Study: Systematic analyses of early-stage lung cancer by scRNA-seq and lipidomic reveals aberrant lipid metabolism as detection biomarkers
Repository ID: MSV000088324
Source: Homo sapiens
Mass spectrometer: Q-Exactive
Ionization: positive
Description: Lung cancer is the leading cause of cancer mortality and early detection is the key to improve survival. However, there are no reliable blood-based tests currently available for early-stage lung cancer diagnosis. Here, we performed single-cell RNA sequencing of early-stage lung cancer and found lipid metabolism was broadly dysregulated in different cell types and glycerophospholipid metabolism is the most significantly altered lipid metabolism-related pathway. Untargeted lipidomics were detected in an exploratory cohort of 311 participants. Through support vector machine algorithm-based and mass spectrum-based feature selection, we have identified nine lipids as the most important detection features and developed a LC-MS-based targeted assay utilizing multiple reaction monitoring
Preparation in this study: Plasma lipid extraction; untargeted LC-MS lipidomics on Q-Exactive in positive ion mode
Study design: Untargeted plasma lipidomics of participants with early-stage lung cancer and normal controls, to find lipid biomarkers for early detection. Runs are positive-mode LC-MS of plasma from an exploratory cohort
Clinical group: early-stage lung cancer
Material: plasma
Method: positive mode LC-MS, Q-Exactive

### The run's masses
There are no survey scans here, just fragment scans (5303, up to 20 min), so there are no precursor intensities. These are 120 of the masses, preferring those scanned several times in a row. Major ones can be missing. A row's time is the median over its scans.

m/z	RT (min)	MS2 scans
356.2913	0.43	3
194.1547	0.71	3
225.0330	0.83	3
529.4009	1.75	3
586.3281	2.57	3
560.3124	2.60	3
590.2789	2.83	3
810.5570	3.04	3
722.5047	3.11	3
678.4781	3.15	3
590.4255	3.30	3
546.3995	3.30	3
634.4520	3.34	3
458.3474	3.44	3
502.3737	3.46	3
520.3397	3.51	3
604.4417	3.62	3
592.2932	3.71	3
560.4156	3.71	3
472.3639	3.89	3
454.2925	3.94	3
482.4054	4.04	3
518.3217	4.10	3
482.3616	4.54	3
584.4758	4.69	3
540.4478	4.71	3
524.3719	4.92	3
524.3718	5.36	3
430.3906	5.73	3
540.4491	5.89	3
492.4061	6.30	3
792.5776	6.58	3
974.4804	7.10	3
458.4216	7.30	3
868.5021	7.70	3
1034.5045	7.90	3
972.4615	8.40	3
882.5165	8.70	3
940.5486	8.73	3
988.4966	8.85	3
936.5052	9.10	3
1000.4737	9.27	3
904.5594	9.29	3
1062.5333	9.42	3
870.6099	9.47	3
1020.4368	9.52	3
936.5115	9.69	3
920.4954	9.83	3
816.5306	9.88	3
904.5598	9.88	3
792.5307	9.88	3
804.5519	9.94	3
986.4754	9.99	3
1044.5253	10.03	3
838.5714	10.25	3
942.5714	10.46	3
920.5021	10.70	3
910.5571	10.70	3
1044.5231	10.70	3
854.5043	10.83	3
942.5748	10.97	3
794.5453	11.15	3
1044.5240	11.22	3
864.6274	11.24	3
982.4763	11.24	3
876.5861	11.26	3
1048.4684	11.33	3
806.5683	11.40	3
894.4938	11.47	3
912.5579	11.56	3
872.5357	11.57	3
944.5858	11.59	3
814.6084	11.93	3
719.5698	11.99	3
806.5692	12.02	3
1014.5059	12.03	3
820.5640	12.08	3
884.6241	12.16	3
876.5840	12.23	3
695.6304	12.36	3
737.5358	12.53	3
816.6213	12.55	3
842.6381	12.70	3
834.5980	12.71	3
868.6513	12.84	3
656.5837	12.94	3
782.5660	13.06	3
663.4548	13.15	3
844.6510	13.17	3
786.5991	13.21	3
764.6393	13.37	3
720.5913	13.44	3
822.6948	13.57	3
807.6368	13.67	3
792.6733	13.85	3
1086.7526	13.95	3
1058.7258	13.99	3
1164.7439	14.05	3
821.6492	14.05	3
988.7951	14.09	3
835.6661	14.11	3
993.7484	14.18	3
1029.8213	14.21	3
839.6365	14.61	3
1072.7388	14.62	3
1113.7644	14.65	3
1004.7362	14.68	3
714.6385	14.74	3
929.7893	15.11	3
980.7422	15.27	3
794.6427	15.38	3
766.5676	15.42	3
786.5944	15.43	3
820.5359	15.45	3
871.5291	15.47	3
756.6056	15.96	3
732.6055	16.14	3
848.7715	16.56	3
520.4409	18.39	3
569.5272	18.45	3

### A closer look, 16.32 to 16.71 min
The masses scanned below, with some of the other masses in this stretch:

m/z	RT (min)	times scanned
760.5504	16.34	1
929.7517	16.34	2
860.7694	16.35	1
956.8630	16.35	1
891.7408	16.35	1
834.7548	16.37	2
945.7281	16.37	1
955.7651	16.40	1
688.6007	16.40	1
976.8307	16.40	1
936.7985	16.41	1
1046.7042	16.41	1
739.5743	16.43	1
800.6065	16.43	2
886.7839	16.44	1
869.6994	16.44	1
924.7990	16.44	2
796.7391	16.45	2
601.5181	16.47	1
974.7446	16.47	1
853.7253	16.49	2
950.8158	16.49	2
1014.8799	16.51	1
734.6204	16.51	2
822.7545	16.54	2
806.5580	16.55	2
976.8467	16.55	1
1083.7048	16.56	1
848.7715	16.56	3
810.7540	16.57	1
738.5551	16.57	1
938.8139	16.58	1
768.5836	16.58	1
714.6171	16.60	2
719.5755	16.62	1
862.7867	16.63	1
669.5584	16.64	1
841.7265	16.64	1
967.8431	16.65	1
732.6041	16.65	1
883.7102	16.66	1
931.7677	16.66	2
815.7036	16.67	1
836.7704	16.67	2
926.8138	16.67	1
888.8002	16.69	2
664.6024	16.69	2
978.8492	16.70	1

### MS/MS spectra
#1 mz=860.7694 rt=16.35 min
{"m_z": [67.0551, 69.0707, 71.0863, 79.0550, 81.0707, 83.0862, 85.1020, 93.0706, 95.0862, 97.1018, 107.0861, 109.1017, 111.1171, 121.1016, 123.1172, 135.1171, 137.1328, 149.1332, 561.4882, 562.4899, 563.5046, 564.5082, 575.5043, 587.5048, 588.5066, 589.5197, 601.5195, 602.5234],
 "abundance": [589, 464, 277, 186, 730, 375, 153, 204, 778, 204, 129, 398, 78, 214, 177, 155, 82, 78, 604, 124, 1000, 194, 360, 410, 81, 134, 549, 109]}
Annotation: Lipid: TG 51:3 (C54H98O6, [M+NH4]+).
Peak assignments: m/z 601.5195 C39H69O4+ | m/z 589.5197 C38H69O4+ | m/z 587.5048 C38H67O4+ | m/z 575.5043 C37H67O4+ | m/z 563.5046 C36H67O4+ | m/z 561.4882 C36H65O4+ | m/z 149.1332 C11H17+ | m/z 137.1328 C10H17+ | m/z 135.1171 C10H15+ | m/z 123.1172 C9H15+ | m/z 121.1016 C9H13+ | m/z 111.1171 C8H15+ | m/z 109.1017 C8H13+ | m/z 107.0861 C8H11+ | m/z 97.1018 C7H13+ | m/z 95.0862 C7H11+ | m/z 93.0706 C7H9+ | m/z 85.1020 C6H13+ | m/z 83.0862 C6H11+ | m/z 81.0707 C6H9+ | m/z 79.0550 C6H7+ | m/z 71.0863 C5H11+ | m/z 69.0707 C5H9+ | m/z 67.0551 C5H7+

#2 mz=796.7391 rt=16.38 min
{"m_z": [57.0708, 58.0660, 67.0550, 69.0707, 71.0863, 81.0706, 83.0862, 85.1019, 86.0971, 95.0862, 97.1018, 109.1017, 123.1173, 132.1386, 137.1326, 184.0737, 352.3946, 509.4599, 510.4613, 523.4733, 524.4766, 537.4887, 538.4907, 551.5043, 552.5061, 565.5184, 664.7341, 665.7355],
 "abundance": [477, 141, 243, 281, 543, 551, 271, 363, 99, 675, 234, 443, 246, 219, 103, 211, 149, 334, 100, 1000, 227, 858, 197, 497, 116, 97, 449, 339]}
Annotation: The ion is C49H98NO6+. Confidence 0.99. Class: Glycerolipids.
Peak assignments: m/z 664.7341 C45H94NO+ loss of C4H4O5 | m/z 565.5184 C36H69O4+ | m/z 551.5043 C35H67O4+ | m/z 537.4887 C34H65O4+ | m/z 523.4733 C33H63O4+ | m/z 509.4599 C32H61O4+ | m/z 352.3946 C24H50N+ | m/z 137.1326 C10H17+ | m/z 123.1173 C9H15+ | m/z 109.1017 C8H13+ | m/z 97.1018 C7H13+ | m/z 95.0862 C7H11+ | m/z 85.1019 C6H13+ | m/z 83.0862 C6H11+ | m/z 81.0706 C6H9+ | m/z 71.0863 C5H11+ | m/z 69.0707 C5H9+ | m/z 67.0550 C5H7+ | m/z 57.0708 C4H9+

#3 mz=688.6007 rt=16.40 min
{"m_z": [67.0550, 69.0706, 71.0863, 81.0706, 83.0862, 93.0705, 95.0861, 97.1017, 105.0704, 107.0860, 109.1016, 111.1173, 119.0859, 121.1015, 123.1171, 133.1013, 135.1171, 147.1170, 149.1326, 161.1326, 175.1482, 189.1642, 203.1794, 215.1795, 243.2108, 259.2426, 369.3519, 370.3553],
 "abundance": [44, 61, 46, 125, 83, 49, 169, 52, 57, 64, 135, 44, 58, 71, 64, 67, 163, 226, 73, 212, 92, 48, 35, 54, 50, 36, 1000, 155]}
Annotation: Lipid: CE 20:5 (C47H74O2, [M+NH4]+).
Peak assignments: m/z 369.3519 C27H45+ | m/z 243.2108 C18H27+ | m/z 215.1795 C16H23+ | m/z 189.1642 C14H21+ | m/z 175.1482 C13H19+ | m/z 161.1326 C12H17+ | m/z 149.1326 C11H17+ | m/z 147.1170 C11H15+ | m/z 135.1171 C10H15+ | m/z 133.1013 C10H13+ | m/z 123.1171 C9H15+ | m/z 121.1015 C9H13+ | m/z 119.0859 C9H11+ | m/z 111.1173 C8H15+ | m/z 109.1016 C8H13+ | m/z 107.0860 C8H11+ | m/z 105.0704 C8H9+ | m/z 97.1017 C7H13+ | m/z 95.0861 C7H11+ | m/z 93.0705 C7H9+ | m/z 83.0862 C6H11+ | m/z 81.0706 C6H9+ | m/z 71.0863 C5H11+ | m/z 69.0706 C5H9+ | m/z 67.0550 C5H7+

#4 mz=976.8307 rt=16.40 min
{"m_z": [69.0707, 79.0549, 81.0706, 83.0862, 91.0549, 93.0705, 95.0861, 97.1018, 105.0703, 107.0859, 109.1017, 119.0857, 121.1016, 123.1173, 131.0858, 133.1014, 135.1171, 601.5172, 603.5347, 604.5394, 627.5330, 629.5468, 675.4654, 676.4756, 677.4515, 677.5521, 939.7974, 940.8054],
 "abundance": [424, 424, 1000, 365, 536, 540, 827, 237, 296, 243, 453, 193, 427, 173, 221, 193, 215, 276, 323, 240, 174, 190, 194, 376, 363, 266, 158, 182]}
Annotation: Level 3: TG 60:8 | C63H106O6 | [M+NH4]+.
Peak assignments: m/z 677.5521 C45H73O4+ | m/z 627.5330 C41H71O4+ | m/z 603.5347 C39H71O4+ | m/z 135.1171 C10H15+ | m/z 133.1014 C10H13+ | m/z 131.0858 C10H11+ | m/z 123.1173 C9H15+ | m/z 121.1016 C9H13+ | m/z 119.0857 C9H11+ | m/z 109.1017 C8H13+ | m/z 107.0859 C8H11+ | m/z 105.0703 C8H9+ | m/z 97.1018 C7H13+ | m/z 95.0861 C7H11+ | m/z 93.0705 C7H9+ | m/z 91.0549 C7H7+ | m/z 83.0862 C6H11+ | m/z 81.0706 C6H9+ | m/z 79.0549 C6H7+ | m/z 69.0707 C5H9+

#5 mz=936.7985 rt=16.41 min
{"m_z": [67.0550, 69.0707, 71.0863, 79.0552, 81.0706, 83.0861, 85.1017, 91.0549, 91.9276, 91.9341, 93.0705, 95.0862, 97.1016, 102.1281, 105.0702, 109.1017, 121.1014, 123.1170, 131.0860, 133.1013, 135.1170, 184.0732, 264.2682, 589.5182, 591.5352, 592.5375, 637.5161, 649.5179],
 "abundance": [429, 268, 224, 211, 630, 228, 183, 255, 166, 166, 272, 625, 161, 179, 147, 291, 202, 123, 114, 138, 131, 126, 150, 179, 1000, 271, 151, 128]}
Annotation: The ion is C60H106NO6+. Confidence 0.91. Class: Glycerolipids.
Peak assignments: m/z 649.5179 C43H69O4+ | m/z 591.5352 C38H71O4+ | m/z 589.5182 C38H69O4+ | m/z 264.2682 C18H34N+ | m/z 135.1170 C10H15+ | m/z 133.1013 C10H13+ | m/z 131.0860 C10H11+ | m/z 123.1170 C9H15+ | m/z 121.1014 C9H13+ | m/z 109.1017 C8H13+ | m/z 105.0702 C8H9+ | m/z 97.1016 C7H13+ | m/z 95.0862 C7H11+ | m/z 93.0705 C7H9+ | m/z 91.0549 C7H7+ | m/z 85.1017 C6H13+ | m/z 83.0861 C6H11+ | m/z 81.0706 C6H9+ | m/z 79.0552 C6H7+ | m/z 71.0863 C5H11+ | m/z 69.0707 C5H9+ | m/z 67.0550 C5H7+

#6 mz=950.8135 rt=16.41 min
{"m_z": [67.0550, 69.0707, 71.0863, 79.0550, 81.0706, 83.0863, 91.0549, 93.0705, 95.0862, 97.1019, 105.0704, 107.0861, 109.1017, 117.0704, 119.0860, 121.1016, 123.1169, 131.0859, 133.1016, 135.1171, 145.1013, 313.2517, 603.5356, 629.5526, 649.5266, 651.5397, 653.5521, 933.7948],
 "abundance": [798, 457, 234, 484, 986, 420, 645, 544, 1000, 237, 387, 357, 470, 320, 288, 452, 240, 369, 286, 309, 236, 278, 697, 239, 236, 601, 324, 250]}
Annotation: Lipid: TG 58:7 (C61H104O6, [M+NH4]+).
Peak assignments: m/z 933.7948 C61H105O6+ loss of NH3 | m/z 653.5521 C43H73O4+ | m/z 651.5397 C43H71O4+ | m/z 649.5266 C43H69O4+ | m/z 629.5526 C41H73O4+ | m/z 603.5356 C39H71O4+ | m/z 145.1013 C11H13+ | m/z 135.1171 C10H15+ | m/z 133.1016 C10H13+ | m/z 131.0859 C10H11+ | m/z 123.1169 C9H15+ | m/z 121.1016 C9H13+ | m/z 119.0860 C9H11+ | m/z 117.0704 C9H9+ | m/z 109.1017 C8H13+ | m/z 107.0861 C8H11+ | m/z 105.0704 C8H9+ | m/z 97.1019 C7H13+ | m/z 95.0862 C7H11+ | m/z 93.0705 C7H9+ | m/z 91.0549 C7H7+ | m/z 83.0863 C6H11+ | m/z 81.0706 C6H9+ | m/z 79.0550 C6H7+ | m/z 71.0863 C5H11+ | m/z 69.0707 C5H9+ | m/z 67.0550 C5H7+

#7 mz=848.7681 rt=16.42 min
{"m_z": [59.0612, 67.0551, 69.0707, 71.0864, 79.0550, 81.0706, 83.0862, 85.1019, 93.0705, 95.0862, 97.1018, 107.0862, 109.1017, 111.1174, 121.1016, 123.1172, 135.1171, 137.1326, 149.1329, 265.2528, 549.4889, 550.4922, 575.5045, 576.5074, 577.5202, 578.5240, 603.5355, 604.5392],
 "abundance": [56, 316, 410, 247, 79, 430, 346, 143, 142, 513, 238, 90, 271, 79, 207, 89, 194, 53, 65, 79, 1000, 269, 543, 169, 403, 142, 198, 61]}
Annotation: triacylglycerol; TG 50:2; C53H98O6; [M+NH4]+.
Peak assignments: m/z 603.5355 C39H71O4+ | m/z 577.5202 C37H69O4+ | m/z 575.5045 C37H67O4+ | m/z 549.4889 C35H65O4+ | m/z 265.2528 C18H33O+ | m/z 149.1329 C11H17+ | m/z 137.1326 C10H17+ | m/z 135.1171 C10H15+ | m/z 123.1172 C9H15+ | m/z 121.1016 C9H13+ | m/z 111.1174 C8H15+ | m/z 109.1017 C8H13+ | m/z 107.0862 C8H11+ | m/z 97.1018 C7H13+ | m/z 95.0862 C7H11+ | m/z 93.0705 C7H9+ | m/z 85.1019 C6H13+ | m/z 83.0862 C6H11+ | m/z 81.0706 C6H9+ | m/z 79.0550 C6H7+ | m/z 71.0864 C5H11+ | m/z 69.0707 C5H9+ | m/z 67.0551 C5H7+

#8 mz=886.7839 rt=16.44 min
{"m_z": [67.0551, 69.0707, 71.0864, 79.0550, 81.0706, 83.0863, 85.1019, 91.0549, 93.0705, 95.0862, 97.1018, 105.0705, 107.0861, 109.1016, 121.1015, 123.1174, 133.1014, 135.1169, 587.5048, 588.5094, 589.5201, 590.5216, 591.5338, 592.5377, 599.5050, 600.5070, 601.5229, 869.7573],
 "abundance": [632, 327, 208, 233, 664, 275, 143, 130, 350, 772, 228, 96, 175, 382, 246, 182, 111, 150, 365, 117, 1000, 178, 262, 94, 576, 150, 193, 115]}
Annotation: triacylglycerol; TG 53:4; C56H100O6; [M+NH4]+.
Peak assignments: m/z 869.7573 C56H101O6+ loss of NH3 | m/z 601.5229 C39H69O4+ | m/z 599.5050 C39H67O4+ | m/z 591.5338 C38H71O4+ | m/z 589.5201 C38H69O4+ | m/z 587.5048 C38H67O4+ | m/z 135.1169 C10H15+ | m/z 133.1014 C10H13+ | m/z 123.1174 C9H15+ | m/z 121.1015 C9H13+ | m/z 109.1016 C8H13+ | m/z 107.0861 C8H11+ | m/z 105.0705 C8H9+ | m/z 97.1018 C7H13+ | m/z 95.0862 C7H11+ | m/z 93.0705 C7H9+ | m/z 91.0549 C7H7+ | m/z 85.1019 C6H13+ | m/z 83.0863 C6H11+ | m/z 81.0706 C6H9+ | m/z 79.0550 C6H7+ | m/z 71.0864 C5H11+ | m/z 69.0707 C5H9+ | m/z 67.0551 C5H7+

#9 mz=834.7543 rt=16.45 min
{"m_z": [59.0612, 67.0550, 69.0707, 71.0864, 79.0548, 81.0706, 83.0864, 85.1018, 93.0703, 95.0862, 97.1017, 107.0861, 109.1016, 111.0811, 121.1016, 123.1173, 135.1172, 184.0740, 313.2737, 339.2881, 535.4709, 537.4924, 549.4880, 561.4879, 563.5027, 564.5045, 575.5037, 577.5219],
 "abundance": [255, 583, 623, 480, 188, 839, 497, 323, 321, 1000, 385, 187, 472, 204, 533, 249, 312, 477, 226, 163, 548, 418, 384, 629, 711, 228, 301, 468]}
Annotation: Precursor ion composition C52H100NO6+; no structure assigned.
Peak assignments: m/z 577.5219 C37H69O4+ | m/z 575.5037 C37H67O4+ | m/z 563.5027 C36H67O4+ | m/z 561.4879 C36H65O4+ | m/z 549.4880 C35H65O4+ | m/z 537.4924 C34H65O4+ | m/z 535.4709 C34H63O4+ | m/z 313.2737 C19H37O3+ | m/z 135.1172 C10H15+ | m/z 123.1173 C9H15+ | m/z 121.1016 C9H13+ | m/z 111.0811 C7H11O+ | m/z 109.1016 C8H13+ | m/z 107.0861 C8H11+ | m/z 97.1017 C7H13+ | m/z 95.0862 C7H11+ | m/z 93.0703 C7H9+ | m/z 85.1018 C6H13+ | m/z 83.0864 C6H11+ | m/z 81.0706 C6H9+ | m/z 79.0548 C6H7+ | m/z 71.0864 C5H11+ | m/z 69.0707 C5H9+ | m/z 67.0550 C5H7+

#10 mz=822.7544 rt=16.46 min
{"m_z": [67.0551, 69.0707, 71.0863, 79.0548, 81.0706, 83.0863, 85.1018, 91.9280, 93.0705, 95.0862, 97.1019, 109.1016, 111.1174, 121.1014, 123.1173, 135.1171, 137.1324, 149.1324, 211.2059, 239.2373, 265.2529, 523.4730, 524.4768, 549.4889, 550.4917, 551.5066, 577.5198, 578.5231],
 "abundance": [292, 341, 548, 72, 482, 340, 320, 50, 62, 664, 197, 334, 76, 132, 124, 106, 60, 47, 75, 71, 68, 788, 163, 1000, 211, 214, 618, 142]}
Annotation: Level 3: TG 48:1 | C51H96O6 | [M+NH4]+.
Peak assignments: m/z 577.5198 C37H69O4+ | m/z 551.5066 C35H67O4+ | m/z 549.4889 C35H65O4+ | m/z 523.4730 C33H63O4+ | m/z 265.2529 C18H33O+ | m/z 239.2373 C16H31O+ | m/z 211.2059 C14H27O+ | m/z 149.1324 C11H17+ | m/z 137.1324 C10H17+ | m/z 135.1171 C10H15+ | m/z 123.1173 C9H15+ | m/z 121.1014 C9H13+ | m/z 111.1174 C8H15+ | m/z 109.1016 C8H13+ | m/z 97.1019 C7H13+ | m/z 95.0862 C7H11+ | m/z 93.0705 C7H9+ | m/z 85.1018 C6H13+ | m/z 83.0863 C6H11+ | m/z 81.0706 C6H9+ | m/z 79.0548 C6H7+ | m/z 71.0863 C5H11+ | m/z 69.0707 C5H9+ | m/z 67.0551 C5H7+

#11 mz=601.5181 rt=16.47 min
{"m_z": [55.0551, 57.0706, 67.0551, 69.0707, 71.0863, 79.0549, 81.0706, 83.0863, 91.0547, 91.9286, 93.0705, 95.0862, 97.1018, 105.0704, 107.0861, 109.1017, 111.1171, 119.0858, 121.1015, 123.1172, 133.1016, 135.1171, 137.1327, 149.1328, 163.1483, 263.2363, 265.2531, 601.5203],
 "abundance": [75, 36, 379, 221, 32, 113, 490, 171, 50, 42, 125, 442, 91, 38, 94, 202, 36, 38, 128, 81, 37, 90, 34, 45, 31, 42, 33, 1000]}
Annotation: C39H69O4+; most likely C39H70O5 as [M+H-H2O]+. No structure assigned. Confidence 0.91. Class: Glycerolipids.
Peak assignments: m/z 601.5203 C39H69O4+ (precursor) | m/z 265.2531 C18H33O+ | m/z 263.2363 C18H31O+ | m/z 163.1483 C12H19+ | m/z 149.1328 C11H17+ | m/z 137.1327 C10H17+ | m/z 135.1171 C10H15+ | m/z 133.1016 C10H13+ | m/z 123.1172 C9H15+ | m/z 121.1015 C9H13+ | m/z 119.0858 C9H11+ | m/z 111.1171 C8H15+ | m/z 109.1017 C8H13+ | m/z 107.0861 C8H11+ | m/z 105.0704 C8H9+ | m/z 97.1018 C7H13+ | m/z 95.0862 C7H11+ | m/z 93.0705 C7H9+ | m/z 91.0547 C7H7+ | m/z 83.0863 C6H11+ | m/z 81.0706 C6H9+ | m/z 79.0549 C6H7+ | m/z 71.0863 C5H11+ | m/z 69.0707 C5H9+ | m/z 67.0551 C5H7+ | m/z 57.0706 C4H9+ | m/z 55.0551 C4H7+

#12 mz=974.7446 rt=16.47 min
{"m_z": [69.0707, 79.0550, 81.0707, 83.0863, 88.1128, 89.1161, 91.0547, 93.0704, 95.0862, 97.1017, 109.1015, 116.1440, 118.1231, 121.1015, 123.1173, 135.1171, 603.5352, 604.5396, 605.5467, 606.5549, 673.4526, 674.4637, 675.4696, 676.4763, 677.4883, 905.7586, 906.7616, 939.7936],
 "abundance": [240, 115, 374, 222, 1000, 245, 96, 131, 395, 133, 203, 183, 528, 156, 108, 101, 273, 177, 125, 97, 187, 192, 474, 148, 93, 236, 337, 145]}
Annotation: Low-mass fragments fit 135.1171 C10H15+, 123.1173 C9H15+, 121.1015 C9H13+, 118.1231 C6H16NO+, 116.1440 C7H18N+, 109.1015 C8H13+, 97.1017 C7H13+, 95.0862 C7H11+, 93.0704 C7H9+, 91.0547 C7H7+, 88.1128 C5H14N+, 83.0863 C6H11+, 81.0707 C6H9+, 79.0550 C6H7+, 69.0707 C5H9+.

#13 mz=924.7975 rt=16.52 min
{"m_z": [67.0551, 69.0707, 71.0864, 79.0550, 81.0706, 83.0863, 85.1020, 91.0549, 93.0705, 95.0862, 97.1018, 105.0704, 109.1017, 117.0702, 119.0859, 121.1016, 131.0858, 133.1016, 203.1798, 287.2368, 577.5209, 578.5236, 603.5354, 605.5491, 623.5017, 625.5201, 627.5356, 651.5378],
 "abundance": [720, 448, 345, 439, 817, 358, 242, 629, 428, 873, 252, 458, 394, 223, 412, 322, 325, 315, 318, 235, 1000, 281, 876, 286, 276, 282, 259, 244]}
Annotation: triacylglycerol; TG 56:6; C59H102O6; [M+NH4]+. Only the total of carbons and double bonds is known.
Peak assignments: m/z 651.5378 C43H71O4+ | m/z 627.5356 C41H71O4+ | m/z 625.5201 C41H69O4+ | m/z 605.5491 C39H73O4+ | m/z 603.5354 C39H71O4+ | m/z 577.5209 C37H69O4+ | m/z 287.2368 C20H31O+ | m/z 203.1798 C15H23+ | m/z 133.1016 C10H13+ | m/z 131.0858 C10H11+ | m/z 121.1016 C9H13+ | m/z 119.0859 C9H11+ | m/z 117.0702 C9H9+ | m/z 109.1017 C8H13+ | m/z 105.0704 C8H9+ | m/z 97.1018 C7H13+ | m/z 95.0862 C7H11+ | m/z 93.0705 C7H9+ | m/z 91.0549 C7H7+ | m/z 85.1020 C6H13+ | m/z 83.0863 C6H11+ | m/z 81.0706 C6H9+ | m/z 79.0550 C6H7+ | m/z 71.0864 C5H11+ | m/z 69.0707 C5H9+ | m/z 67.0551 C5H7+

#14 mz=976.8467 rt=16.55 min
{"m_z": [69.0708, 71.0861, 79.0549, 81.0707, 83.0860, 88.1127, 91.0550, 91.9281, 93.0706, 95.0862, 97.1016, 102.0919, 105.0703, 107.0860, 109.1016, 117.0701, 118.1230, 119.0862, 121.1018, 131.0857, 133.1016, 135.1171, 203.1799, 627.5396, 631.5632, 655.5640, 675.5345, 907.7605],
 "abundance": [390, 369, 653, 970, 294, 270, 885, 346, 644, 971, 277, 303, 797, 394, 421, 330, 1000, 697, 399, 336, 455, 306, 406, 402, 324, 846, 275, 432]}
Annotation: Low-mass fragments fit 135.1171 C10H15+, 133.1016 C10H13+, 131.0857 C10H11+, 121.1018 C9H13+, 119.0862 C9H11+, 118.1230 C6H16NO+, 117.0701 C9H9+, 109.1016 C8H13+, 107.0860 C8H11+, 105.0703 C8H9+, 97.1016 C7H13+, 95.0862 C7H11+, 93.0706 C7H9+, 91.0550 C7H7+, 88.1127 C5H14N+, 83.0860 C6H11+, 81.0707 C6H9+, 79.0549 C6H7+, 71.0861 C5H11+, 69.0708 C5H9+. Commonly read as 91.0550 (benzyl or tropylium), though other structures fit.

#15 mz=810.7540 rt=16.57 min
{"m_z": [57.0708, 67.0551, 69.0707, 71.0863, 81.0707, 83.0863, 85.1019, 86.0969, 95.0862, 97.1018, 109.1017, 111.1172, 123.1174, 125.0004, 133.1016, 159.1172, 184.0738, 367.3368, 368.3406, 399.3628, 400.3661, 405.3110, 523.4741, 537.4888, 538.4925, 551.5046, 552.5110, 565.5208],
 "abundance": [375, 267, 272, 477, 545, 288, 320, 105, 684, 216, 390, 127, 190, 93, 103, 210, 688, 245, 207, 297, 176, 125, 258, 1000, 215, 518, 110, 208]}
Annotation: Level 4: C50H100NO6+.
Peak assignments: m/z 565.5208 C36H69O4+ | m/z 551.5046 C35H67O4+ | m/z 537.4888 C34H65O4+ | m/z 523.4741 C33H63O4+ | m/z 399.3628 C28H47O+ | m/z 367.3368 C27H43+ | m/z 159.1172 C12H15+ | m/z 133.1016 C10H13+ | m/z 123.1174 C9H15+ | m/z 111.1172 C8H15+ | m/z 109.1017 C8H13+ | m/z 97.1018 C7H13+ | m/z 95.0862 C7H11+ | m/z 86.0969 C5H12N+ | m/z 85.1019 C6H13+ | m/z 83.0863 C6H11+ | m/z 81.0707 C6H9+ | m/z 71.0863 C5H11+ | m/z 69.0707 C5H9+ | m/z 67.0551 C5H7+ | m/z 57.0708 C4H9+

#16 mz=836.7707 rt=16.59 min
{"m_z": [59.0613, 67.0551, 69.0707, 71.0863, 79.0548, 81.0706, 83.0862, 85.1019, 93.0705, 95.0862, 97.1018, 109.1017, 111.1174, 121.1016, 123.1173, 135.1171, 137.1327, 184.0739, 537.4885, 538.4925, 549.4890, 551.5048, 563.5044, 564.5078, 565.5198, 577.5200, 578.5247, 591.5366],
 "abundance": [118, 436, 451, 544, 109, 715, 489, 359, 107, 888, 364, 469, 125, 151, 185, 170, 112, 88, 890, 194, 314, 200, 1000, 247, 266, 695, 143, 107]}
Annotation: Level 3: TG 49:1 | C52H98O6 | [M+NH4]+.
Peak assignments: m/z 591.5366 C38H71O4+ | m/z 577.5200 C37H69O4+ | m/z 565.5198 C36H69O4+ | m/z 563.5044 C36H67O4+ | m/z 551.5048 C35H67O4+ | m/z 549.4890 C35H65O4+ | m/z 537.4885 C34H65O4+ | m/z 137.1327 C10H17+ | m/z 135.1171 C10H15+ | m/z 123.1173 C9H15+ | m/z 121.1016 C9H13+ | m/z 111.1174 C8H15+ | m/z 109.1017 C8H13+ | m/z 97.1018 C7H13+ | m/z 95.0862 C7H11+ | m/z 93.0705 C7H9+ | m/z 85.1019 C6H13+ | m/z 83.0862 C6H11+ | m/z 81.0706 C6H9+ | m/z 79.0548 C6H7+ | m/z 71.0863 C5H11+ | m/z 69.0707 C5H9+ | m/z 67.0551 C5H7+

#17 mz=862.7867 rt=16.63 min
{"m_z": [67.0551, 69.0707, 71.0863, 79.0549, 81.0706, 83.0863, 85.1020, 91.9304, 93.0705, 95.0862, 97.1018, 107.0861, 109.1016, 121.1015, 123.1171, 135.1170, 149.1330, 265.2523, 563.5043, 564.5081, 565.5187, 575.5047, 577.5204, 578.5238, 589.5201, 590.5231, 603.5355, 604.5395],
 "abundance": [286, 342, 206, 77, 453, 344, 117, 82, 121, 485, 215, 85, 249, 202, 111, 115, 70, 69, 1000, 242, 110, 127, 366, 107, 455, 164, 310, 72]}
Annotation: [M+NH4]+ of TG 51:2, C54H100O6 (rule-based lipid annotation).
Peak assignments: m/z 603.5355 C39H71O4+ | m/z 589.5201 C38H69O4+ | m/z 577.5204 C37H69O4+ | m/z 575.5047 C37H67O4+ | m/z 565.5187 C36H69O4+ | m/z 563.5043 C36H67O4+ | m/z 265.2523 C18H33O+ | m/z 149.1330 C11H17+ | m/z 135.1170 C10H15+ | m/z 123.1171 C9H15+ | m/z 121.1015 C9H13+ | m/z 109.1016 C8H13+ | m/z 107.0861 C8H11+ | m/z 97.1018 C7H13+ | m/z 95.0862 C7H11+ | m/z 93.0705 C7H9+ | m/z 85.1020 C6H13+ | m/z 83.0863 C6H11+ | m/z 81.0706 C6H9+ | m/z 79.0549 C6H7+ | m/z 71.0863 C5H11+ | m/z 69.0707 C5H9+ | m/z 67.0551 C5H7+

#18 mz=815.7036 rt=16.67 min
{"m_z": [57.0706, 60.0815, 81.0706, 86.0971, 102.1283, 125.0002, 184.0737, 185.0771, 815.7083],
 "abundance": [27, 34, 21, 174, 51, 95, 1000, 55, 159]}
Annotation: Lipid: SM 42:1;O2 (C47H95N2O6P, [M+H]+).
Peak assignments: m/z 815.7083 C47H96N2O6P+ (precursor) | m/z 125.0002 C2H6O4P+ | m/z 102.1283 C6H16N+ | m/z 86.0971 C5H12N+

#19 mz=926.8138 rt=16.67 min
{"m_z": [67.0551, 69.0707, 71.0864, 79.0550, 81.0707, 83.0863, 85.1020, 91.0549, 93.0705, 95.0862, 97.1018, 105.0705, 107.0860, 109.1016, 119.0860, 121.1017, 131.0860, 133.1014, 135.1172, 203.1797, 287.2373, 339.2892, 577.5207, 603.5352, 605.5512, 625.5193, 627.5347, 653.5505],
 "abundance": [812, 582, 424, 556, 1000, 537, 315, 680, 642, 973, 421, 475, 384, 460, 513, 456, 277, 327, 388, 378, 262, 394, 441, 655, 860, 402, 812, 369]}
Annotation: Lipid: TG 56:5 (C59H104O6, [M+NH4]+).
Peak assignments: m/z 653.5505 C43H73O4+ | m/z 627.5347 C41H71O4+ | m/z 625.5193 C41H69O4+ | m/z 605.5512 C39H73O4+ | m/z 603.5352 C39H71O4+ | m/z 577.5207 C37H69O4+ | m/z 339.2892 C21H39O3+ | m/z 287.2373 C20H31O+ | m/z 203.1797 C15H23+ | m/z 135.1172 C10H15+ | m/z 133.1014 C10H13+ | m/z 131.0860 C10H11+ | m/z 121.1017 C9H13+ | m/z 119.0860 C9H11+ | m/z 109.1016 C8H13+ | m/z 107.0860 C8H11+ | m/z 105.0705 C8H9+ | m/z 97.1018 C7H13+ | m/z 95.0862 C7H11+ | m/z 93.0705 C7H9+ | m/z 91.0549 C7H7+ | m/z 85.1020 C6H13+ | m/z 83.0863 C6H11+ | m/z 81.0707 C6H9+ | m/z 79.0550 C6H7+ | m/z 71.0864 C5H11+ | m/z 69.0707 C5H9+ | m/z 67.0551 C5H7+

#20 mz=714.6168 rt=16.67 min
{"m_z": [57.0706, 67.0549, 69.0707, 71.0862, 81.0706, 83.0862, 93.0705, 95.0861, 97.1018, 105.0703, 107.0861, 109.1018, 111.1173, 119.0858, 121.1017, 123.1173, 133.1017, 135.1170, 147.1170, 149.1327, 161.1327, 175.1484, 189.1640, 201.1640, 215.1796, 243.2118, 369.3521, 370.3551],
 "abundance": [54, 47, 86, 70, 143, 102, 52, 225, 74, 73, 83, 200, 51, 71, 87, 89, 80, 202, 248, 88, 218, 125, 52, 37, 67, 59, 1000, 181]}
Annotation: cholesteryl ester; CE 22:6; C49H76O2; [M+NH4]+.
Peak assignments: m/z 369.3521 C27H45+ | m/z 243.2118 C18H27+ | m/z 215.1796 C16H23+ | m/z 189.1640 C14H21+ | m/z 175.1484 C13H19+ | m/z 161.1327 C12H17+ | m/z 149.1327 C11H17+ | m/z 147.1170 C11H15+ | m/z 135.1170 C10H15+ | m/z 133.1017 C10H13+ | m/z 123.1173 C9H15+ | m/z 121.1017 C9H13+ | m/z 119.0858 C9H11+ | m/z 111.1173 C8H15+ | m/z 109.1018 C8H13+ | m/z 107.0861 C8H11+ | m/z 105.0703 C8H9+ | m/z 97.1018 C7H13+ | m/z 95.0861 C7H11+ | m/z 93.0705 C7H9+ | m/z 83.0862 C6H11+ | m/z 81.0706 C6H9+ | m/z 71.0862 C5H11+ | m/z 69.0707 C5H9+ | m/z 67.0549 C5H7+ | m/z 57.0706 C4H9+

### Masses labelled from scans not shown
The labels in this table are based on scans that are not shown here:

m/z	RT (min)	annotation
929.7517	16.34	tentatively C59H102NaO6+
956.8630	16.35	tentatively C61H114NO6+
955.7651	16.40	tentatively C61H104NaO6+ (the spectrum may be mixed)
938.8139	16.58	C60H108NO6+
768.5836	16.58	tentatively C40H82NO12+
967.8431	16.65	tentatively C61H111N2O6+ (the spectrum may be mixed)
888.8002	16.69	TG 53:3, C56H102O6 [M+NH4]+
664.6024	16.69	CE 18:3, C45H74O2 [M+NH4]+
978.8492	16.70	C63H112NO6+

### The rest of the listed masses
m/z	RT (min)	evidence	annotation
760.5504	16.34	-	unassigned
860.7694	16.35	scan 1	TG 51:3, C54H98O6 [M+NH4]+
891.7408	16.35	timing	probably [M+Na]+ of the molecule that gives 886.7839 (TG 53:4)
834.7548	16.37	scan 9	C52H100NO6+
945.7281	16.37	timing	probably [M+K]+ of the molecule that gives 924.7990 (TG 56:6)
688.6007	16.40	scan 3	CE 20:5, C47H74O2 [M+NH4]+
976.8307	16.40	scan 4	TG 60:8, C63H106O6 [M+NH4]+
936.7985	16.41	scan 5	C60H106NO6+
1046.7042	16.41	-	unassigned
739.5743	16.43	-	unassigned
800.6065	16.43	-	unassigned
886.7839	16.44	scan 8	TG 53:4, C56H100O6 [M+NH4]+
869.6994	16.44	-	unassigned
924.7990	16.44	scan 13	TG 56:6, C59H102O6 [M+NH4]+
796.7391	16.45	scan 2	C49H98NO6+
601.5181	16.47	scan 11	probably C39H70O5 [M+H-H2O]+
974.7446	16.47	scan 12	unassigned
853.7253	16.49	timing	probably [M+Na]+ of the molecule that gives 848.7715 (TG 50:2)
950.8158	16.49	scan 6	TG 58:7, C61H104O6 [M+NH4]+
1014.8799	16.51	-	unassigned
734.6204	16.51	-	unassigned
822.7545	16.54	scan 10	TG 48:1, C51H96O6 [M+NH4]+
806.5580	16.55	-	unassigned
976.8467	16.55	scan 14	unassigned
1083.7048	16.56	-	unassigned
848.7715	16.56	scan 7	TG 50:2, C53H98O6 [M+NH4]+
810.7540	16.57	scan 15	C50H100NO6+
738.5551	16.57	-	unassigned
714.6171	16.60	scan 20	CE 22:6, C49H76O2 [M+NH4]+
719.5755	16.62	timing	probably [M+Na]+ of the molecule that gives 714.6171 (CE 22:6)
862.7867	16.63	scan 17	TG 51:2, C54H100O6 [M+NH4]+
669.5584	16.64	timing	probably [M+Na]+ of the molecule that gives 664.6024 (CE 18:3)
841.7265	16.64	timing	probably [M+Na]+ of the molecule that gives 836.7704 (TG 49:1)
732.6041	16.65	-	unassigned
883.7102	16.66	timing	probably [M+K]+ of the molecule that gives 862.7867 (TG 51:2)
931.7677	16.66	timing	probably [M+Na]+ of the molecule that gives 926.8138 (TG 56:5)
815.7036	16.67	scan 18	SM 42:1;O2, C47H95N2O6P [M+H]+
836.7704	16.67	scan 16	TG 49:1, C52H98O6 [M+NH4]+
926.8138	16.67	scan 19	TG 56:5, C59H104O6 [M+NH4]+

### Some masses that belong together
- At 16.44 min, 2 masses probably come from one molecule, TG 53:4 (C56H100O6): 886.7839 [M+NH4]+ and 891.7408 [M+Na]+.
- At 16.44 min, 2 masses probably come from one molecule, TG 56:6 (C59H102O6): 924.7990 [M+NH4]+ and 945.7281 [M+K]+.
- At 16.56 min, 2 masses probably come from one molecule, TG 50:2 (C53H98O6): 848.7715 [M+NH4]+ and 853.7253 [M+Na]+.
- At 16.60 min, 2 masses probably come from one molecule, CE 22:6 (C49H76O2): 714.6171 [M+NH4]+ and 719.5755 [M+Na]+.
- At 16.63 min, 2 masses probably come from one molecule, TG 51:2 (C54H100O6): 862.7867 [M+NH4]+ and 883.7102 [M+K]+.
- At 16.67 min, 2 masses probably come from one molecule, TG 49:1 (C52H98O6): 836.7704 [M+NH4]+ and 841.7265 [M+Na]+.
- At 16.67 min, 2 masses probably come from one molecule, TG 56:5 (C59H104O6): 926.8138 [M+NH4]+ and 931.7677 [M+Na]+.
- At 16.69 min, 2 masses probably come from one molecule, CE 18:3 (C45H74O2): 664.6024 [M+NH4]+ and 669.5584 [M+Na]+.